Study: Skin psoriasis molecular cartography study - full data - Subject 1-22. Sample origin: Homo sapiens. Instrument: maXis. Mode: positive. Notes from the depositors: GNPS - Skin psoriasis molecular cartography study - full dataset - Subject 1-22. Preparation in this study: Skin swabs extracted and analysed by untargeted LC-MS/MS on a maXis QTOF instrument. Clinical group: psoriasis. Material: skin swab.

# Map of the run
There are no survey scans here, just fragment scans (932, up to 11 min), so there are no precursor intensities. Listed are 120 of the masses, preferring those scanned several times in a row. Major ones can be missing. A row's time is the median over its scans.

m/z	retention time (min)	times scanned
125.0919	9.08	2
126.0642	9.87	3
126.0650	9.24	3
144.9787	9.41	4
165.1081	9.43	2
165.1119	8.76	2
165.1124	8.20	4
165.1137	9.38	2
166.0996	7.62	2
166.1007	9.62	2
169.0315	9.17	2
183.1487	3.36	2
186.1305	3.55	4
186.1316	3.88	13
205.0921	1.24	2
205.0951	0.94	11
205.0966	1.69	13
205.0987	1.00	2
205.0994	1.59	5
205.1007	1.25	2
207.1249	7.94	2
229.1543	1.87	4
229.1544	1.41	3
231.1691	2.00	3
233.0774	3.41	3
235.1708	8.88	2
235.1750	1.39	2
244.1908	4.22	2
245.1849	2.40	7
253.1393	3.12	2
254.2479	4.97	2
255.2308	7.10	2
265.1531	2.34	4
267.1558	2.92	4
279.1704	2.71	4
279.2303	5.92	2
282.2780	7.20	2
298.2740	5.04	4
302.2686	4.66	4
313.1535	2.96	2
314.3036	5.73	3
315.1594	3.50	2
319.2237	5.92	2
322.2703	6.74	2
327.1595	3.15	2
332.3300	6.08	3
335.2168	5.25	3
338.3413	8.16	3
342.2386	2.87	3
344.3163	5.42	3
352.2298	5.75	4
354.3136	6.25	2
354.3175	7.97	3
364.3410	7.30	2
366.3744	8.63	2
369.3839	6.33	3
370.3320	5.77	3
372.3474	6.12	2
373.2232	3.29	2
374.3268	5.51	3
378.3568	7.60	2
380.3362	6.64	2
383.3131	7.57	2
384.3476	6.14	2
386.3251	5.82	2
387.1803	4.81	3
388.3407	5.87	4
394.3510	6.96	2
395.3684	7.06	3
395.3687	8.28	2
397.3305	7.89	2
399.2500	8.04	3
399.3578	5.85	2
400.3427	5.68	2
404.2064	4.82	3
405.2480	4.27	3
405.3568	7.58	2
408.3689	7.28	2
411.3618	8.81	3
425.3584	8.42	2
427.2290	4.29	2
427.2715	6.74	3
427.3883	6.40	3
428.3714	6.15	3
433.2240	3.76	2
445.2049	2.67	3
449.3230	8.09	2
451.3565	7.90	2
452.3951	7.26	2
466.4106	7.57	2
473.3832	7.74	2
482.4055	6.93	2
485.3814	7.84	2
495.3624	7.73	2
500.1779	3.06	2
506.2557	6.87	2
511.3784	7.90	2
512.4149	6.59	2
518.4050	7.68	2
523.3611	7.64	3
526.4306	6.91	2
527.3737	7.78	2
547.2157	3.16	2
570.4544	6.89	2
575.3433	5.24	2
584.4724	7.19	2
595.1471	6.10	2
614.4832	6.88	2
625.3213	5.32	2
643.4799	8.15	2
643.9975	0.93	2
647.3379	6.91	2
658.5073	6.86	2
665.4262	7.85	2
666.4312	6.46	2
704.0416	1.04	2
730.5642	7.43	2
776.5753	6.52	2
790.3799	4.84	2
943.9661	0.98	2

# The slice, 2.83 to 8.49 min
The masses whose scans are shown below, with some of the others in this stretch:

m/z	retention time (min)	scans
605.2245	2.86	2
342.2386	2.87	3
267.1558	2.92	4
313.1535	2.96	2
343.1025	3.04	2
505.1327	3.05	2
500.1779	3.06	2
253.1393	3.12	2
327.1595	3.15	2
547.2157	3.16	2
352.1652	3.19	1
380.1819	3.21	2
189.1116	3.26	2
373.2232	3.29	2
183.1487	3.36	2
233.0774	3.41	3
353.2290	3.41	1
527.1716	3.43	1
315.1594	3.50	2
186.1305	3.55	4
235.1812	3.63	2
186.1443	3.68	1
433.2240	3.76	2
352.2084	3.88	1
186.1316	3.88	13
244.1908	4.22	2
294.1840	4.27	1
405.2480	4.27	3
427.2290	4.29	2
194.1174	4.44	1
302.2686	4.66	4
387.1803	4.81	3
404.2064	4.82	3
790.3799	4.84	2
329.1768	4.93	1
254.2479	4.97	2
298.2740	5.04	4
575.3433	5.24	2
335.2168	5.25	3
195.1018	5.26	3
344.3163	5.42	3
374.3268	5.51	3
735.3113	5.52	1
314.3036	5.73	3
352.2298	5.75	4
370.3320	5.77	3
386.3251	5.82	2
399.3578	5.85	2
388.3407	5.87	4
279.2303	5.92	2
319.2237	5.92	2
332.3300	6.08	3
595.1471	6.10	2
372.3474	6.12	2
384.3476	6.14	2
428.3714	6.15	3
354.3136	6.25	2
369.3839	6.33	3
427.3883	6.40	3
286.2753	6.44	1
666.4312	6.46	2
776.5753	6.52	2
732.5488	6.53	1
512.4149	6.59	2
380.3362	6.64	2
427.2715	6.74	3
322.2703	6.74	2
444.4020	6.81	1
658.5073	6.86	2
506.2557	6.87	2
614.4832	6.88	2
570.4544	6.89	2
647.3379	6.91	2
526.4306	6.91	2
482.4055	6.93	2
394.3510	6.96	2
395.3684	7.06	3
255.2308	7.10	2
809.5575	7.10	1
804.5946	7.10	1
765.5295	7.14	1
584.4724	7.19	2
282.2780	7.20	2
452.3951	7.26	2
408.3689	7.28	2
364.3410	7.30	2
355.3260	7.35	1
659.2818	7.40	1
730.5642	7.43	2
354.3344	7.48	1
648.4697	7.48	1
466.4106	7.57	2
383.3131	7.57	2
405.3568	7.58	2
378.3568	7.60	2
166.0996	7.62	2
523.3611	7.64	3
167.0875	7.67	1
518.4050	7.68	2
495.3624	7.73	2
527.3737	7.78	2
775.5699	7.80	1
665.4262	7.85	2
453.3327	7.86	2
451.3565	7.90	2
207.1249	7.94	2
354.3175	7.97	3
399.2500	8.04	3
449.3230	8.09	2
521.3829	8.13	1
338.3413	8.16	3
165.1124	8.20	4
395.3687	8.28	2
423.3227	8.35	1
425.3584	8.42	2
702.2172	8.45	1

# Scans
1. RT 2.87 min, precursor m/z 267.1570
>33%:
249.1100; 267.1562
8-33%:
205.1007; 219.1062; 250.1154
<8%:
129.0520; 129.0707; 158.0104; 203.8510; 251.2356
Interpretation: No formula scored well. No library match.

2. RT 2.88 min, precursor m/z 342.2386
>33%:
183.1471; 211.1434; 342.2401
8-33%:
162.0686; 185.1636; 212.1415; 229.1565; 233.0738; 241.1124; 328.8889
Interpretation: [M+H]+ of C17H31N3O4; a weak lead is diprotin A, CCC(C)C(N)C(=O)N1CCCC1C(=O)NC(C(=O)O)C(C)CC or something close to it.
Structure candidates for C17H31N3O4 [M+H]+, most likely first: diprotin A, CCC(C)C(N)C(=O)N1CCCC1C(=O)NC(C(=O)O)C(C)CC (0.38); Ile-Pro-Leu, CCC(C)C(N)C(=O)N1CCCC1C(=O)NC(CC(C)C)C(=O)O (0.05); Leu-Pro-Ile, CCC(C)C(NC(=O)C1CCCN1C(=O)C(N)CC(C)C)C(=O)O (0.04); none of these (0.53)
Annotated peaks: 162.0686 C10H10O2+•; 185.1636 C10H21N2O+; 211.1434 C11H19N2O2+; 212.1415 C15H18N+; 229.1565 C14H19N3+•; 342.2401 C17H32N3O4+ precursor

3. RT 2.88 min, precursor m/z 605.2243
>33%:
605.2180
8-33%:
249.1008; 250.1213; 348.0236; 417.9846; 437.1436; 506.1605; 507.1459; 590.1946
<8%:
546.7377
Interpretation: Ion formula probably C28H38NaO13+. A better scan would help confirm this.

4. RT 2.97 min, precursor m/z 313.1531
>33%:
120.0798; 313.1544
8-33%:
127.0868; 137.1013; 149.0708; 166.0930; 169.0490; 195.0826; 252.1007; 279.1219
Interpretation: [M+H]+ of C18H20N2O3; a weak lead is Phe-Phe, NC(Cc1ccccc1)C(=O)NC(Cc1ccccc1)C(=O)O or something close to it. A better scan would help confirm this.
Annotated peaks: 120.0798 C8H10N+; 127.0868 C6H11N2O+; 149.0708 C8H9N2O+; 252.1007 C16H14NO2+ (C2H7NO lost); 313.1544 C18H21N2O3+ precursor

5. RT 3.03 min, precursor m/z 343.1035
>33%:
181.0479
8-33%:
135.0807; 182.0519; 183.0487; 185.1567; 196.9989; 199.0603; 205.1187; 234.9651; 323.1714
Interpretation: Ion formula probably C15H19O9+. A better scan would help confirm this.

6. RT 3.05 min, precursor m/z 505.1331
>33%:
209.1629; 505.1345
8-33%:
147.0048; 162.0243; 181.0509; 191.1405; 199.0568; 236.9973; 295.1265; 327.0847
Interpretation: Ion formula probably C22H26NaO12+. A better scan would help confirm this.

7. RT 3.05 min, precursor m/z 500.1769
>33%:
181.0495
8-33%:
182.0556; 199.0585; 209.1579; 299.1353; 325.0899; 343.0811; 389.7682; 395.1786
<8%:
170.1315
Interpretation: Likely formula C22H26O12 ([M+NH4]+, ion C22H30NO12+).
Structure candidates for C22H26O12 [M+NH4]+, most likely first: 4-Hydroxy-2-methoxyphenol 1-O-(6-O-syringoyl)glucoside, COc1cc(O)ccc1OC1OC(COC(=O)c2cc(OC)c(O)c(OC)c2)C(O)C(O)C1O (0.35); COc1cc(OC2OC(COC(=O)c3cc(OC)c(O)c(OC)c3)C(O)C(O)C2O)ccc1O (0.05); COc1ccc(OC2OC(COC(=O)c3cc(OC)c(O)c(OC)c3)C(O)C(O)C2O)c(O)c1 (0.04); none of these (0.56)
Annotated peaks: 181.0495 C9H9O4+; 199.0585 C9H11O5+; 299.1353 C11H23O9+; 325.0899 C15H17O8+

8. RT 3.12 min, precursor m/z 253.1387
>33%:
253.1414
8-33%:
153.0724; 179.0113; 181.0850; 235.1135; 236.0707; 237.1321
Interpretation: Ion formula probably C12H22NaO4+. A better scan would help confirm this.

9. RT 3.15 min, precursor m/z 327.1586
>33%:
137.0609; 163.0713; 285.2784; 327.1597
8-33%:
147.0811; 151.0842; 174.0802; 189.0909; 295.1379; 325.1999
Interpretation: Likely formula C20H22O4 ([M+H]+, ion C20H23O4+). Some main peaks are unassigned, so the spectrum may be mixed.

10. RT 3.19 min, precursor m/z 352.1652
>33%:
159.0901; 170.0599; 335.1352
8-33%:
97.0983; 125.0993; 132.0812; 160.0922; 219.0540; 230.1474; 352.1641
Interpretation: The ion is C20H22N3O3+.

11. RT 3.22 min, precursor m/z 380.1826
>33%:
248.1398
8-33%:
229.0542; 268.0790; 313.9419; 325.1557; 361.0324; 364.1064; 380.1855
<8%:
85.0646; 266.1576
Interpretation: Ion formula probably C23H26NO4+. A better scan would help confirm this.
Annotated peaks: 85.0646 C5H9O+; 248.1398 C15H20O3+•; 380.1855 C23H26NO4+ precursor

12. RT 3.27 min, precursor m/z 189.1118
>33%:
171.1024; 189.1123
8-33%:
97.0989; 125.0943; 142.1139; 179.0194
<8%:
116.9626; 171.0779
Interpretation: Likely formula C9H16O4 ([M+H]+, ion C9H17O4+).

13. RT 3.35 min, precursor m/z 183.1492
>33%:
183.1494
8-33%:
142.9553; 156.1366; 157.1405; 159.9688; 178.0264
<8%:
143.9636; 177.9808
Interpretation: The ion is C10H19N2O+. A better scan would help confirm this.

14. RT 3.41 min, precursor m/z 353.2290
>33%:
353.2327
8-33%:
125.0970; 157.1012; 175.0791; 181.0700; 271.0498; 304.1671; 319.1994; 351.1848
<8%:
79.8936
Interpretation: By mass alone: 157.1012 C12H13+, 125.0970 C8H13O+. No formula scored well. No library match.

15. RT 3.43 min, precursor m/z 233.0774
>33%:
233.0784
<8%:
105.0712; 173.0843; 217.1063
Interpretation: Ion formula probably C11H14NaO4+. A better scan would help confirm this.

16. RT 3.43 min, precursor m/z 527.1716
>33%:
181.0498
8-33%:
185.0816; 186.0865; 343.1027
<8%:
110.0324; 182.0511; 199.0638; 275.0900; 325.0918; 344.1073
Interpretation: [M+H]+ of C24H30O13; a weak lead is COc1cc(C(=O)OCC2OC(Oc3cc(OC)c(OC)c(OC)c3)C(O)C(O)C2O)cc(OC)c1O or something close to it.
Structure candidates for C24H30O13 [M+H]+, most likely first: COc1cc(C(=O)OCC2OC(Oc3cc(OC)c(OC)c(OC)c3)C(O)C(O)C2O)cc(OC)c1O (0.12); COc1cc(OC)c(OC2OC(COC(=O)c3cc(OC)c(O)c(OC)c3)C(O)C(O)C2O)c(OC)c1 (in silico) (0.04); none of these (0.84)
Annotated peaks: 181.0498 C9H9O4+; 185.0816 C9H13O4+; 325.0918 C15H17O8+; 343.1027 C15H19O9+

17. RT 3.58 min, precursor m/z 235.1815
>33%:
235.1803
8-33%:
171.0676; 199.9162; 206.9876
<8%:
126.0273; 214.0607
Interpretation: Ion formula probably C14H23N2O+. A better scan would help confirm this.

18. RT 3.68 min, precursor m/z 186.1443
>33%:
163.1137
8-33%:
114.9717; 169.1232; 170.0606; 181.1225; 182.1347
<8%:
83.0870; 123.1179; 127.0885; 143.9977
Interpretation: No formula scored well. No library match.

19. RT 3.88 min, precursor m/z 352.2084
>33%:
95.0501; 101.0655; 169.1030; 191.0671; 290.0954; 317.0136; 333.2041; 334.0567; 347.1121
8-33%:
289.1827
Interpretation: Ion formula probably C17H31NNaO5+. Another ion of the same compound would help confirm this.

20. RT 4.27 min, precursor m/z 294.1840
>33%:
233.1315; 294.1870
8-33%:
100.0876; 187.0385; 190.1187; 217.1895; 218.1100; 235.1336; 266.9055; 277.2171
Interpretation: Ion formula probably C20H24NO+.

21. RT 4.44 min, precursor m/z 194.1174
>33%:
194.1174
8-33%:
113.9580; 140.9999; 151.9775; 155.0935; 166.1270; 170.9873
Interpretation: Ion formula probably C11H16NO2+.

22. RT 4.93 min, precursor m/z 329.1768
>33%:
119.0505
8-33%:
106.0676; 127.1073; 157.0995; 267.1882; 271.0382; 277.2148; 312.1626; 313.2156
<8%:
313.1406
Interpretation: Ion formula probably C20H25O4+. A better scan would help confirm this. Some main peaks are unassigned, so the spectrum may be mixed.

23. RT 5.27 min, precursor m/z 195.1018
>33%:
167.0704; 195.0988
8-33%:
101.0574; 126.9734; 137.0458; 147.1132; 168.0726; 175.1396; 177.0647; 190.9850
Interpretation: Losses from the precursor: C2H4 to 167.0704. Ranked ion formulas (unconfirmed): C11H15O3+ 0.13. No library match.

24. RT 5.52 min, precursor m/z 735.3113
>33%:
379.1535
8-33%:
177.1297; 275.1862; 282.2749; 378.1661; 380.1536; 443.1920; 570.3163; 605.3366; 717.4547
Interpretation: Ranked ion formulas (unconfirmed): C40H51N2O7S2+ 0.14. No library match.

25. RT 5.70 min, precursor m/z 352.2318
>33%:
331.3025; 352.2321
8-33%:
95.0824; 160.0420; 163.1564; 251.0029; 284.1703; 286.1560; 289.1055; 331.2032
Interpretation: Losses from the precursor: C5H8 to 284.1703. By mass alone: 163.1564 C6H19N4O+. No formula scored well. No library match.

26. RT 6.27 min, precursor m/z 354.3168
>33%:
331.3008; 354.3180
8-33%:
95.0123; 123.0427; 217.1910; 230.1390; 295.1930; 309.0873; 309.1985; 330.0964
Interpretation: By mass alone: 95.0123 C5H3O2+. No formula scored well. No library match.

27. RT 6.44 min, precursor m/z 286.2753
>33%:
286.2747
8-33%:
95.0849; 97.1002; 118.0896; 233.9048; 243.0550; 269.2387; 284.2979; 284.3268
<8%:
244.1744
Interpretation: Ion formula probably C17H36NO2+.

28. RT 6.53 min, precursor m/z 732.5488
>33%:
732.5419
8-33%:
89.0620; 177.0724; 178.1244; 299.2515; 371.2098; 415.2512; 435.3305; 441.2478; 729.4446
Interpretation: Ion formula probably C36H78NO13+. A better scan would help confirm this.

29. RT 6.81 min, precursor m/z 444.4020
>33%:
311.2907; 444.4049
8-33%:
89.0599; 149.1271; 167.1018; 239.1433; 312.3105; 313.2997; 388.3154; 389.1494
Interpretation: Ion formula probably C26H54NO4+. A better scan would help confirm this.

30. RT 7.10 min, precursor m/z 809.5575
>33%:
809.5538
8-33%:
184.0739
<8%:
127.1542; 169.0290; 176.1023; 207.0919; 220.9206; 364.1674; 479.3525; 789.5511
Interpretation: Losses from the precursor: HF to 789.5511. No formula scored well. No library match.

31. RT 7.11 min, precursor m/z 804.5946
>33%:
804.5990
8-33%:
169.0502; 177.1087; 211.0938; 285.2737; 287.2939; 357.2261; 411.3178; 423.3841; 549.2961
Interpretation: No formula scored well. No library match.

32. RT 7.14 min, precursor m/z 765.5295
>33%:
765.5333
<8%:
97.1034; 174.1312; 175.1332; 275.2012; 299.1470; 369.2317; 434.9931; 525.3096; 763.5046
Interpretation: Ion formula probably C38H78NaO13+. Another ion of the same compound would help confirm this.

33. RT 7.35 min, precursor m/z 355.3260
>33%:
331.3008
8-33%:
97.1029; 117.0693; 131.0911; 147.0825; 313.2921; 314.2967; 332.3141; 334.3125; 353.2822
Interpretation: By mass alone: 117.0693 C9H9+. No formula scored well. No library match.

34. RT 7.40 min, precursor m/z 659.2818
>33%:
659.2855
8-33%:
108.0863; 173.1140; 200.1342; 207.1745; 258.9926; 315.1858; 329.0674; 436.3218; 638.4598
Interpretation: Ion formula probably C37H40N4NaO6+. Another ion of the same compound would help confirm this.

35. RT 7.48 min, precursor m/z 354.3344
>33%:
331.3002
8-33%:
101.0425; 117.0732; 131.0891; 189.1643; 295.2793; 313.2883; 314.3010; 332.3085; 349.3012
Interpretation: No formula scored well. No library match.

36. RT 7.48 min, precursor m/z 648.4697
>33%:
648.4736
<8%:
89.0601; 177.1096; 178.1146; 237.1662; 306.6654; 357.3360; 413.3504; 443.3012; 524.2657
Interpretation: Ion formula probably C32H67NNaO10+. Another ion of the same compound would help confirm this.

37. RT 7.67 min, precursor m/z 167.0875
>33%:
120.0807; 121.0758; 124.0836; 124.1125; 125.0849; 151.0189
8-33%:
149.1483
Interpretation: No formula scored well. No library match.

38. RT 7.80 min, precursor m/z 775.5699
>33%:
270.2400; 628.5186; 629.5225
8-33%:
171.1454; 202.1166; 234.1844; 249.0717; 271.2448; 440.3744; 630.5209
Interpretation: Ion formula probably C42H80NO11+. The selected precursor is its M+1 isotope peak.

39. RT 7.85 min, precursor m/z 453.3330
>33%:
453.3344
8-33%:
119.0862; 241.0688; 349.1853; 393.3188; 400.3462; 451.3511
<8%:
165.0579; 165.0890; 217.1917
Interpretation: Ion formula probably C30H45O3+. A better scan would help confirm this.

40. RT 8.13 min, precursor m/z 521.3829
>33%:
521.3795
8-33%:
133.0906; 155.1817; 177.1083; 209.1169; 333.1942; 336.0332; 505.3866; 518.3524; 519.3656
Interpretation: No formula scored well. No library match.

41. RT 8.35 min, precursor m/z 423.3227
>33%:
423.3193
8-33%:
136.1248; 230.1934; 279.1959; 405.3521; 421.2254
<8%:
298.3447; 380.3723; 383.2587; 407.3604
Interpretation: Ion formula probably C27H44NaO2+. Another ion of the same compound would help confirm this.

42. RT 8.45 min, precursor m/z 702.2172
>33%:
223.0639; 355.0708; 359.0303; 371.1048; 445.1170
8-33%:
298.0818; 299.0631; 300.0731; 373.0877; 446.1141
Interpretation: Reads as siloxane background ion. A better scan would help confirm this.

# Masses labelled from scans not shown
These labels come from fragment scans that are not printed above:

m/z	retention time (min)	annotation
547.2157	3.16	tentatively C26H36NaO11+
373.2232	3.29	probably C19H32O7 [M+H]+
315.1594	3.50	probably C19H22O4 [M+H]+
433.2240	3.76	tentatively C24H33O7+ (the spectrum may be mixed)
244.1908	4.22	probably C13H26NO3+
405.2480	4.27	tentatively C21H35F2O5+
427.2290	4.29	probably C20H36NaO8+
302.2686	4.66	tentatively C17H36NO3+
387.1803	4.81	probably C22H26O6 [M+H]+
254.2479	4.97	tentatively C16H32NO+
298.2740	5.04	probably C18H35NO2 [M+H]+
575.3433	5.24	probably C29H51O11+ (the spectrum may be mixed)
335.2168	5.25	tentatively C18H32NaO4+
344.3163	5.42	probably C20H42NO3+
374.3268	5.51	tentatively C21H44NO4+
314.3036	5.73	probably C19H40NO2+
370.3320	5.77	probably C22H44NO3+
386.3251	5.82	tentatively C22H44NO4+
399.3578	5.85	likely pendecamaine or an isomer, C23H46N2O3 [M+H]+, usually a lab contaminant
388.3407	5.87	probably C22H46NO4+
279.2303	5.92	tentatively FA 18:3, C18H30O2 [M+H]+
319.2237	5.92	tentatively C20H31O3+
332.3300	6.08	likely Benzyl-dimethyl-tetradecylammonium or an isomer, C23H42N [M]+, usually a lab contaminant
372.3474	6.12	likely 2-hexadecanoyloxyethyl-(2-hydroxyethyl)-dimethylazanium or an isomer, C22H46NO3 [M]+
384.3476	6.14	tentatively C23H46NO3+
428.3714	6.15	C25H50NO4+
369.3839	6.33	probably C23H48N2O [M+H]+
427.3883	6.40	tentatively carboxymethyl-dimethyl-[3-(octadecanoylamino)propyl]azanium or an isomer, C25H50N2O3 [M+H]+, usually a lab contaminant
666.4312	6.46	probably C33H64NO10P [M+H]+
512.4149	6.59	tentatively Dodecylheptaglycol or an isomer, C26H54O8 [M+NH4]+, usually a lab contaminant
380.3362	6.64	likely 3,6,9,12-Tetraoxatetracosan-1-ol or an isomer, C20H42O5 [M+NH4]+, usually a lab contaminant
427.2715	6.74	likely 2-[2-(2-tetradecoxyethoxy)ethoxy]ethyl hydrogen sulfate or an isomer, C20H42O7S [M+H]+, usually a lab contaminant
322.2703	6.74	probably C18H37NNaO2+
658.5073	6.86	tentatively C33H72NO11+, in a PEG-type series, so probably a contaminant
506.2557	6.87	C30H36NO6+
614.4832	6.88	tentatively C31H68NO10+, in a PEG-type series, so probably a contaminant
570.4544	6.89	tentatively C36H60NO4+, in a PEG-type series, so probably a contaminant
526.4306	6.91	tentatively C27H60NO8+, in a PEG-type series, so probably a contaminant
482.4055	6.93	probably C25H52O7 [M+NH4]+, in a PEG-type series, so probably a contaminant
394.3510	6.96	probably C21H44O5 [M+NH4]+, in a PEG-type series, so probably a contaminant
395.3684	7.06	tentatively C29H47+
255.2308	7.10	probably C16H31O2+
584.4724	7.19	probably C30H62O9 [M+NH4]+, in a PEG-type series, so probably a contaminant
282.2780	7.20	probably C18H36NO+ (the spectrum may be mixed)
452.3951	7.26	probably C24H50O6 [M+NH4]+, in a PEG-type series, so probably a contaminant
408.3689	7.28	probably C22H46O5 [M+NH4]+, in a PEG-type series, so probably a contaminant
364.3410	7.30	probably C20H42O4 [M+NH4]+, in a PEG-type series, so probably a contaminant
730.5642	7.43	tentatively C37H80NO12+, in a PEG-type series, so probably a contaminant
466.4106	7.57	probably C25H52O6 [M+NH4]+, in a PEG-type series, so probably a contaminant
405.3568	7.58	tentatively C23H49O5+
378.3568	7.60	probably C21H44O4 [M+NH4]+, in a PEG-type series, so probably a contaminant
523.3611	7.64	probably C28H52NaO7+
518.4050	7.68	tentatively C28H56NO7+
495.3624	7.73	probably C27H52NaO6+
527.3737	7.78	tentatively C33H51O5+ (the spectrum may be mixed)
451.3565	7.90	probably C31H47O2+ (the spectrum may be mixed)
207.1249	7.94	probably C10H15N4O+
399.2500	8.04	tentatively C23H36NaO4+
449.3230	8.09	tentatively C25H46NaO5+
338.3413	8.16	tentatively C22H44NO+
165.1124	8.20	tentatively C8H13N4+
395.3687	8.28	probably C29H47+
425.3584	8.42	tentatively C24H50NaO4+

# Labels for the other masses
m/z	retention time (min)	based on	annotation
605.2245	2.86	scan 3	tentatively C28H38NaO13+
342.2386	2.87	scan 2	tentatively diprotin A or an isomer, C17H31N3O4 [M+H]+
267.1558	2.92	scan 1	unknown
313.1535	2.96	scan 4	tentatively Phe-Phe or an isomer, C18H20N2O3 [M+H]+
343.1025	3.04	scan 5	tentatively C15H19O9+
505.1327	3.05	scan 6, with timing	probably [M+Na]+ of the molecule that gives 500.1779 (C22H26O12)
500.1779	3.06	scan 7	probably C22H26O12 [M+NH4]+
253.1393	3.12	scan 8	tentatively C12H22NaO4+
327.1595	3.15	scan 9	probably C20H22O4 [M+H]+ (the spectrum may be mixed)
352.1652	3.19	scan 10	probably C20H22N3O3+
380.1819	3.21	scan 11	tentatively C23H26NO4+
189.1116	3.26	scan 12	probably C9H16O4 [M+H]+
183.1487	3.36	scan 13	probably C10H19N2O+
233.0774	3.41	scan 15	tentatively C11H14NaO4+
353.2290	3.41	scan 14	unknown
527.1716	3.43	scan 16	tentatively COc1cc(C(=O)OCC2OC(Oc3cc(OC)c(OC)c(OC)c3)C(O)C(O)C2O)cc(OC)c1O or an isomer, C24H30O13 [M+H]+
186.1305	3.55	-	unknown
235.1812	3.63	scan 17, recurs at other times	tentatively C14H23N2O+ (perhaps background, or a peak's tail)
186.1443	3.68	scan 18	unknown
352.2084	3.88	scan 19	tentatively C17H31NNaO5+
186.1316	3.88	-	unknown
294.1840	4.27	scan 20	tentatively C20H24NO+
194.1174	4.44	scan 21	tentatively C11H16NO2+
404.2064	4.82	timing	probably [M+NH4]+ of the molecule that gives 387.1803 (C22H26O6)
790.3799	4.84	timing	probably [2M+NH4]+ of the molecule that gives 387.1803 (C22H26O6)
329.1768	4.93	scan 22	tentatively C20H25O4+ (the spectrum may be mixed)
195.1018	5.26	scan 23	unknown
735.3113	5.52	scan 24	unknown
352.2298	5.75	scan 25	unknown
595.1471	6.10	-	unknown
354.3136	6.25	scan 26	unknown
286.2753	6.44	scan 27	tentatively C17H36NO2+
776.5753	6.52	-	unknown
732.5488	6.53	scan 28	tentatively C36H78NO13+
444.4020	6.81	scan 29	tentatively C26H54NO4+
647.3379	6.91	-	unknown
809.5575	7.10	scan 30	unknown
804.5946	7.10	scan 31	unknown
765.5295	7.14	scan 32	tentatively C38H78NaO13+
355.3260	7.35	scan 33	unknown
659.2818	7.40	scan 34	tentatively C37H40N4NaO6+
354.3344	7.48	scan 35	unknown
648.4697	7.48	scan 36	tentatively C32H67NNaO10+
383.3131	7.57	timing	probably [M+Na]+ of the molecule that gives 378.3568 (C21H44O4), in a PEG-type series, so probably a contaminant
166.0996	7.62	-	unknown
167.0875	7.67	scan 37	unknown
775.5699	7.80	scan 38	perhaps an isotope peak of C42H80NO11+
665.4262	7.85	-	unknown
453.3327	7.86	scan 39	tentatively C30H45O3+
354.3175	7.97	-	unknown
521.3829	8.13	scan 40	unknown
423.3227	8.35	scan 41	tentatively C27H44NaO2+
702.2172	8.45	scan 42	probably a siloxane background ion

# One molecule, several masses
- At 3.06 min, 2 masses probably come from one molecule, C22H26O12: 500.1779 [M+NH4]+ and 505.1327 [M+Na]+.
- At 4.81 min, 3 masses probably come from one molecule, C22H26O6: 387.1803 [M+H]+, 404.2064 [M+NH4]+ and 790.3799 [2M+NH4]+.
- At 7.60 min, 2 masses probably come from one molecule, C21H44O4, in a PEG-type series, so probably a contaminant: 378.3568 [M+NH4]+ and 383.3131 [M+Na]+.